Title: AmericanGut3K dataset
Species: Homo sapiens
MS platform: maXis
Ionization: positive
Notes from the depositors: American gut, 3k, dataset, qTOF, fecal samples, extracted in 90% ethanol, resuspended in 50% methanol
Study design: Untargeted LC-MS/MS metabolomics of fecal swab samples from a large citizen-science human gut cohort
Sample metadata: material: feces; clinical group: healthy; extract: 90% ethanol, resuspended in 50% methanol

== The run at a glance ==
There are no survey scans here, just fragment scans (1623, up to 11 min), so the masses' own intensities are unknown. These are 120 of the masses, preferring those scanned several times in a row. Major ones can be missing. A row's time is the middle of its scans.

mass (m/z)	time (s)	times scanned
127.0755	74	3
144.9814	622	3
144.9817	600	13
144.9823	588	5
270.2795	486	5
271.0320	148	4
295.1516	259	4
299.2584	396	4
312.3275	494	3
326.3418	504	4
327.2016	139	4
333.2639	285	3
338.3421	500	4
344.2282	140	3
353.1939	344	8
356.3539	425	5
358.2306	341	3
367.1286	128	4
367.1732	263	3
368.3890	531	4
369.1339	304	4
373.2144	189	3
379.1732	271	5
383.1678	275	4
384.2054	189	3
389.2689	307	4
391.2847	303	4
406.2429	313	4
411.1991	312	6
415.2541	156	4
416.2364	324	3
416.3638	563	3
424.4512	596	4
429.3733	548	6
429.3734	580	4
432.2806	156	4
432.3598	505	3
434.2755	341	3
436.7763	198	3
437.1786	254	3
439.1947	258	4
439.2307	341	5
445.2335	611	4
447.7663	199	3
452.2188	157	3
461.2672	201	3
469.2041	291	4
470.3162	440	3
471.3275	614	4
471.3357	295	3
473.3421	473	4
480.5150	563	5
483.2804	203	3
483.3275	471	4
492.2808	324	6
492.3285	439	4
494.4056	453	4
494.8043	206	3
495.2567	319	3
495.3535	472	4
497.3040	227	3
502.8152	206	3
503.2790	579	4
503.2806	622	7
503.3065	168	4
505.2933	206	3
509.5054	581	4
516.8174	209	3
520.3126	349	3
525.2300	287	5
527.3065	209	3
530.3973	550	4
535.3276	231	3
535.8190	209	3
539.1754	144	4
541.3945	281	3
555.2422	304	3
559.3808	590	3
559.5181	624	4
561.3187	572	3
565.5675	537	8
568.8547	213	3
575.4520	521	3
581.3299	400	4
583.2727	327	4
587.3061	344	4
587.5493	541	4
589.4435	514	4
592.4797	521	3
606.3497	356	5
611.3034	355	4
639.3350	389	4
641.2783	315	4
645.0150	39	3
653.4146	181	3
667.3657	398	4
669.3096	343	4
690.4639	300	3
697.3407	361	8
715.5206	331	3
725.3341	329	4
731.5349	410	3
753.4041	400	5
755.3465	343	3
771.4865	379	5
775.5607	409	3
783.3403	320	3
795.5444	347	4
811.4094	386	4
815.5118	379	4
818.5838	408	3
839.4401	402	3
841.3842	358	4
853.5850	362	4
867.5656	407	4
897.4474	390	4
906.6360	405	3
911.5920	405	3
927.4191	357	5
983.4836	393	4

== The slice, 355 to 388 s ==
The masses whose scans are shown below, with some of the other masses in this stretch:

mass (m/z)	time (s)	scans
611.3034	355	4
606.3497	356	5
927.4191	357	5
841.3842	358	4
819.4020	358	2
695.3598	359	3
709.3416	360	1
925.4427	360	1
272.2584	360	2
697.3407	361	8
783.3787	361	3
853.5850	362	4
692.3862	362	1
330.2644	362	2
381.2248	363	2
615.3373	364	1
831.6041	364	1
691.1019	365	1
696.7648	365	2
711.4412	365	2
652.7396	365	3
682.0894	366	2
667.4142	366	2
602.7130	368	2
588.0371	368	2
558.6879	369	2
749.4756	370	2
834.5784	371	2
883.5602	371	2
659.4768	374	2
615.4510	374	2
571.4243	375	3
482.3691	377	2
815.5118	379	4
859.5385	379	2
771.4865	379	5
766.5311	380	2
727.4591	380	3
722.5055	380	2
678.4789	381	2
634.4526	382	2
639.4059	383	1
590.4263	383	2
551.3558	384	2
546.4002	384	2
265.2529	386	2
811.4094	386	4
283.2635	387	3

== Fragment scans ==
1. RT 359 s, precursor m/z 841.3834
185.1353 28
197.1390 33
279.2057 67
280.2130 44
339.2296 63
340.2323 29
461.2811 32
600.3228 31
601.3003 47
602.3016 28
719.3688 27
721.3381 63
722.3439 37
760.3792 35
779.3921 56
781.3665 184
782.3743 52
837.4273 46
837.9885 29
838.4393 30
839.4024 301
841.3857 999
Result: Tentative composition C41H54N8NaO10+. A better scan would help confirm this. (p = 0.79).
Peak assignments:
197.1390 C9H17N4O+
279.2057 C16H27N2O2+
841.3857 precursor

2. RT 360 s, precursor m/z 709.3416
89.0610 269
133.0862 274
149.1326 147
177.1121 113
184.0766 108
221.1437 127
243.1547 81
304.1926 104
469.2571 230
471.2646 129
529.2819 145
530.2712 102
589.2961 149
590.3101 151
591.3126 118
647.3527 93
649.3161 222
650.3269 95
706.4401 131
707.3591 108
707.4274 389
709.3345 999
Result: Tentative composition C34H54NaO14+. A better scan would help confirm this.

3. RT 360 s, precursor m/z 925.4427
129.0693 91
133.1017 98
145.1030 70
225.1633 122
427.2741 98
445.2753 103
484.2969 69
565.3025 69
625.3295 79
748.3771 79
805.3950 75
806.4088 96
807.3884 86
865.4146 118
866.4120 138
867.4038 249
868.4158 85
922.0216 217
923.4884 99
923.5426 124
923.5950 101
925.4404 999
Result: Tentative composition C44H70NaO19+. A better scan would help confirm this. (p = 0.80).
Peak assignments:
129.0693 C10H9+
225.1633 C17H21+
865.4146 C42H66NaO17+
925.4404 precursor

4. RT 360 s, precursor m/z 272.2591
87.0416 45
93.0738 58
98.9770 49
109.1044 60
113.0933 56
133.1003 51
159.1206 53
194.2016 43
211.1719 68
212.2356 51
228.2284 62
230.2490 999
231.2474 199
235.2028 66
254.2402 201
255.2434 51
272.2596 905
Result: Ion formula C16H34NO2+; adduct and structure open. A better scan would help confirm this.

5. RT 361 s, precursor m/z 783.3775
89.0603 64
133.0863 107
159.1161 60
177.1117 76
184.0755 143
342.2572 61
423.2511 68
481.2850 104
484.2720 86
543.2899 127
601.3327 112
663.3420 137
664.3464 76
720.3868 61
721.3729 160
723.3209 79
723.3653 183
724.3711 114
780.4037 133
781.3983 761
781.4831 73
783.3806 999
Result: By mass alone: 159.1161 C12H15+, 89.0603 C4H9O2+.

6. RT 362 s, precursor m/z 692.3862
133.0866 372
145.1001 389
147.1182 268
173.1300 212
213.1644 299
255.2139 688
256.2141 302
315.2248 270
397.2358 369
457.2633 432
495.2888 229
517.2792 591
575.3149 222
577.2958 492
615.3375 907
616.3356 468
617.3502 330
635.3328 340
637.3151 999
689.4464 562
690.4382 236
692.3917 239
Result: Tentative composition C33H58NO14+. A better scan would help confirm this.

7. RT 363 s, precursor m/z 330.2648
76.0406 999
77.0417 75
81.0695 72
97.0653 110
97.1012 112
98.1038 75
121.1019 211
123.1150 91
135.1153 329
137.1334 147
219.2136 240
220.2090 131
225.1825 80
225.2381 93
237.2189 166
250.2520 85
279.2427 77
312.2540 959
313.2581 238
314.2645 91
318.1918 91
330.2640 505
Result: Ion formula C18H36NO4+; adduct and structure open. A better scan would help confirm this.

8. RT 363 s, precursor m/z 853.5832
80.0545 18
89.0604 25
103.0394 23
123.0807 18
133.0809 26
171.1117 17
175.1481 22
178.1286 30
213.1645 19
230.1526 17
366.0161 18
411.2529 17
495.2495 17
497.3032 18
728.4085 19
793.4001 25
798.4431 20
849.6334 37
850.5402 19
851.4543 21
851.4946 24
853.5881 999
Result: Tentative composition C42H86NaO15+. Another ion of the same compound would help confirm this.

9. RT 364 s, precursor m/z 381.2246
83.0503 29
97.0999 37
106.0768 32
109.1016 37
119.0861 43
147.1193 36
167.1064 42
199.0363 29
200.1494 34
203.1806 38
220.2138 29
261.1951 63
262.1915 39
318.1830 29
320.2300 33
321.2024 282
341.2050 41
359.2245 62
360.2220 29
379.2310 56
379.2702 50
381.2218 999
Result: Tentative composition C19H34NaO6+. A better scan would help confirm this. (p = 0.81).
Peak assignments:
106.0768 C8H10+•
109.1016 C8H13+
119.0861 C9H11+
167.1064 C10H15O2+
321.2024 C17H30NaO4+
381.2218 precursor

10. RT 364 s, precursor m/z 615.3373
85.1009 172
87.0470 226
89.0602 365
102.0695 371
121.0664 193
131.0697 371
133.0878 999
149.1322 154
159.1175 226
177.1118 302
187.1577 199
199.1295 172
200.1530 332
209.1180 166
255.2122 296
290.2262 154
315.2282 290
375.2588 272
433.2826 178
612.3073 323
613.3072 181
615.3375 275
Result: Tentative composition C31H51O12+. A better scan would help confirm this.

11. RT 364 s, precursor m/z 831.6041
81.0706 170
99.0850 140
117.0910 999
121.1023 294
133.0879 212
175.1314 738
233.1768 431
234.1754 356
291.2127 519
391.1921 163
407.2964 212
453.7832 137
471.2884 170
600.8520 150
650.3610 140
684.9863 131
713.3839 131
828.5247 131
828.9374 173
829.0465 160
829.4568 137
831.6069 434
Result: Tentative composition C42H87O15+. A better scan would help confirm this.

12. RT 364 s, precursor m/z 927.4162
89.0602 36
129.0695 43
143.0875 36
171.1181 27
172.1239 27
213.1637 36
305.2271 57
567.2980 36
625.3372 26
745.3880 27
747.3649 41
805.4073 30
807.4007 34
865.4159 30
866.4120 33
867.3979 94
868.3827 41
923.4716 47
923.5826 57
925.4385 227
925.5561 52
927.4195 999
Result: By mass alone: 129.0695 C10H9+, 89.0602 C4H9O2+.

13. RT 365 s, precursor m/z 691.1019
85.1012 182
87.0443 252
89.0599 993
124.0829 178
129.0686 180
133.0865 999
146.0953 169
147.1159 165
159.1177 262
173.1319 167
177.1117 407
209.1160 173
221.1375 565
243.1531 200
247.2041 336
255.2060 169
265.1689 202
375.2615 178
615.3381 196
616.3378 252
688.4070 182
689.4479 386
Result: Tentative composition C20H25N10O14P2+. (p = 0.53).
Peak assignments:
85.1012 C6H13+
87.0443 C4H7O2+
89.0599 C4H9O2+
129.0686 C10H9+
146.0953 C10H12N+
147.1159 C11H15+

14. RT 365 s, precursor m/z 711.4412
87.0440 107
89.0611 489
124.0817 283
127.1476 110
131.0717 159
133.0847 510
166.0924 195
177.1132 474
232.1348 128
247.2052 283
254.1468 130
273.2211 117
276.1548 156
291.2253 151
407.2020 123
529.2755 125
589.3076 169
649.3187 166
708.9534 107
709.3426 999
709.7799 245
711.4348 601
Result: By mass alone: 127.1476 C9H19+, 87.0440 C4H7O2+.

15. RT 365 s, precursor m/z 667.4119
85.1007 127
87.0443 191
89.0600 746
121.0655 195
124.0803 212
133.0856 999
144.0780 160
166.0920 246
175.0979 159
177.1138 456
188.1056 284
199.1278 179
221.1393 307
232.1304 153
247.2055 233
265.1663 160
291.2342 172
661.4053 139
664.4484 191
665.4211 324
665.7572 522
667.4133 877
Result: By mass alone: 121.0655 C8H9O+, 89.0600 C4H9O2+, 87.0443 C4H7O2+, 85.1007 C6H13+.

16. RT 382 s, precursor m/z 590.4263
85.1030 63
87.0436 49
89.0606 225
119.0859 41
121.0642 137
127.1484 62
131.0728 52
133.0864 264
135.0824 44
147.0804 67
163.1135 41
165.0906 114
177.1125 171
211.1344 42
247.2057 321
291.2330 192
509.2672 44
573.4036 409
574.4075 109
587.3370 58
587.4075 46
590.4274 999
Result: Tentative composition C31H60NO9+. (p = 0.79).
Peak assignments:
87.0436 C4H7O2+
119.0859 C9H11+
121.0642 C8H9O+
127.1484 C9H19+
147.0804 C10H11O+
165.0906 C10H13O2+
211.1344 C15H17N+•
247.2057 C17H27O+
291.2330 C19H31O2+
590.4274 precursor

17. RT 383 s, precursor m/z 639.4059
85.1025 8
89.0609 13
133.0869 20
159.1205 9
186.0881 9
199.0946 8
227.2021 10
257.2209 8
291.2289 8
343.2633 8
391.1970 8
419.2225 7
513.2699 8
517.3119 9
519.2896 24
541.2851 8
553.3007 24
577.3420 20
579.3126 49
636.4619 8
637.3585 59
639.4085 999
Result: Tentative composition C33H60NaO10+. A better scan would help confirm this.

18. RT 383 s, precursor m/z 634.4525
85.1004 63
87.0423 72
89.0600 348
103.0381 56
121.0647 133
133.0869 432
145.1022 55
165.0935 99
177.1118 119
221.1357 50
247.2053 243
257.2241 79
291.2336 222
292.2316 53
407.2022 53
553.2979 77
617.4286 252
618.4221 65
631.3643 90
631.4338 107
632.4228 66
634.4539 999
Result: Ion formula C33H64NO10+; adduct and structure open. A better scan would help confirm this.

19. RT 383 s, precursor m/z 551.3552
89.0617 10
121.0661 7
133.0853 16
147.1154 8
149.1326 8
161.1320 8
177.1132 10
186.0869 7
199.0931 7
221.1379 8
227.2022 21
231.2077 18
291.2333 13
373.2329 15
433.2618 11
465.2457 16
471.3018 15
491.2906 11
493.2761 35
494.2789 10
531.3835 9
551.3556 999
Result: Ion formula C29H52NaO8+; adduct and structure open. Another ion of the same compound would help confirm this.

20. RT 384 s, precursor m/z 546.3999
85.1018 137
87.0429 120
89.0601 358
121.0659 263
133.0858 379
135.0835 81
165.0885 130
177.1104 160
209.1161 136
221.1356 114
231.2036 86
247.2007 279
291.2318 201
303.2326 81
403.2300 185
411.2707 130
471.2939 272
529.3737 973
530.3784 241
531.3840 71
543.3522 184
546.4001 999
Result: C29H56NO8+; most likely C29H52O8 as [M+NH4]+. No structure assigned. (p = 0.85).
Peak assignments:
85.1018 C6H13+
87.0429 C4H7O2+
209.1161 C12H17O3+
291.2318 C19H31O2+
403.2300 C20H35O8+
529.3737 C29H53O8+
546.4001 precursor
Candidates for C29H52O8 [M+NH4]+, with the chance of each:
CCCCCCC(C)(C)c1ccc(OCCOCCOCCOCCOCCOCCOCCO)cc1, p=0.21
CCCCCCCCCc1ccc(OCCOCCOCCOCCOCCOCCOCCO)cc1, p=0.12
none of these, p=0.67

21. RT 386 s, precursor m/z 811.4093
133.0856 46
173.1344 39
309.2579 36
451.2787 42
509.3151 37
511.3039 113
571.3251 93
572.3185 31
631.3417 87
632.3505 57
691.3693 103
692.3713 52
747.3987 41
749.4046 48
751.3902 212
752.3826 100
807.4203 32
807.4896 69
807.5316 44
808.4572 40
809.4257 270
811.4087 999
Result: Tentative composition C39H64NaO16+. A better scan would help confirm this. (p = 0.79).
Peak assignments:
309.2579 C23H33+
451.2787 C27H40NaO4+
511.3039 C29H44NaO6+
571.3251 C31H48NaO8+
631.3417 C33H52NaO10+
632.3505 C33H53NaO10+•
749.4046 C38H62NaO13+
811.4087 precursor

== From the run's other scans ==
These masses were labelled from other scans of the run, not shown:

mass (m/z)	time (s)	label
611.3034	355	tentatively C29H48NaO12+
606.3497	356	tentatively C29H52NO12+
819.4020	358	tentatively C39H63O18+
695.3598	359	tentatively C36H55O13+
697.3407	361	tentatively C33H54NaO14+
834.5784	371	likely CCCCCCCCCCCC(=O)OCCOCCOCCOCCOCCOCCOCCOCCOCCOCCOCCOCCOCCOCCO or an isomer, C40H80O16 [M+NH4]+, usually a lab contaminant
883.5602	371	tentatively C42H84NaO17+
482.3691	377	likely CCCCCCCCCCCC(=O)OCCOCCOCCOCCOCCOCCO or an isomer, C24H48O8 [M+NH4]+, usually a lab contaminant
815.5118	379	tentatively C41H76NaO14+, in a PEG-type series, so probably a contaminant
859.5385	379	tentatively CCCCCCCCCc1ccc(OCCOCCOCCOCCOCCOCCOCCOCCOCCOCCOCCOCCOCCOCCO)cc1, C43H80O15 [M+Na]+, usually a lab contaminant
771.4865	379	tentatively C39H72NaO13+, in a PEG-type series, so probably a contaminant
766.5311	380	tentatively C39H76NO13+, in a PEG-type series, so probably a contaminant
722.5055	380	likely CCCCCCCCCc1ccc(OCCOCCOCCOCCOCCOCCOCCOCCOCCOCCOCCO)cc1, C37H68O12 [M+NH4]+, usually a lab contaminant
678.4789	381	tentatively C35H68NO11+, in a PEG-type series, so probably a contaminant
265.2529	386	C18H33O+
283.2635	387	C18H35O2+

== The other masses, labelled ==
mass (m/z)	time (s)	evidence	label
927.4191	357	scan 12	unknown
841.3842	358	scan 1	tentatively C41H54N8NaO10+
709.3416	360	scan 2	tentatively C34H54NaO14+
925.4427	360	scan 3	tentatively C44H70NaO19+
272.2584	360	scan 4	probably C16H34NO2+
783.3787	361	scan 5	unknown
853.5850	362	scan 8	tentatively C42H86NaO15+
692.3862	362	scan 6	tentatively C33H58NO14+
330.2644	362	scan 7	probably C18H36NO4+
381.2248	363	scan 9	tentatively C19H34NaO6+
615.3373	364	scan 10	tentatively C31H51O12+
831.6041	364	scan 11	tentatively C42H87O15+
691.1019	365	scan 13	tentatively C20H25N10O14P2+
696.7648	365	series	probably an ethoxylated polymer, in a series with steps of C2H4O
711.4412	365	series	probably an ethoxylated polymer, in a series with steps of C2H4O
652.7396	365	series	probably an ethoxylated polymer, in a series with steps of C2H4O
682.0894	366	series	probably an ethoxylated polymer, in a series with steps of C2H4O
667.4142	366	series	probably an ethoxylated polymer, in a series with steps of C2H4O
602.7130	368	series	probably an ethoxylated polymer, in a series with steps of C2H4O
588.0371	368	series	probably an ethoxylated polymer, in a series with steps of C2H4O
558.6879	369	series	probably an ethoxylated polymer, in a series with steps of C2H4O
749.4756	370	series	probably an ethoxylated polymer, in a series with steps of C2H4O
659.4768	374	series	probably an ethoxylated polymer, in a series with steps of C2H4O
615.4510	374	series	probably an ethoxylated polymer, in a series with steps of C2H4O
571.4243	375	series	probably an ethoxylated polymer, in a series with steps of C2H4O
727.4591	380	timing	probably [M+Na]+ of the molecule that gives 722.5055 (C37H68O12), usually a lab contaminant
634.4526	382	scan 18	probably C33H64NO10+, in a PEG-type series, so probably a contaminant
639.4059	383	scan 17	tentatively C33H60NaO10+
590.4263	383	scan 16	tentatively C31H60NO9+, in a PEG-type series, so probably a contaminant
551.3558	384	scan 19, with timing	probably [M+Na]+ of the molecule that gives 546.4002 (C29H52O8), in a PEG-type series, so probably a contaminant
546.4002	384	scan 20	probably C29H52O8 [M+NH4]+, in a PEG-type series, so probably a contaminant
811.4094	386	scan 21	tentatively C39H64NaO16+

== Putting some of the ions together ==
- At 380 s, 2 masses probably come from one molecule, likely CCCCCCCCCc1ccc(OCCOCCOCCOCCOCCOCCOCCOCCOCCOCCOCCO)cc1 (C37H68O12), usually a lab contaminant: 722.5055 [M+NH4]+ and 727.4591 [M+Na]+.
- At 384 s, 2 masses probably come from one molecule, C29H52O8, in a PEG-type series, so probably a contaminant: 546.4002 [M+NH4]+ and 551.3558 [M+Na]+.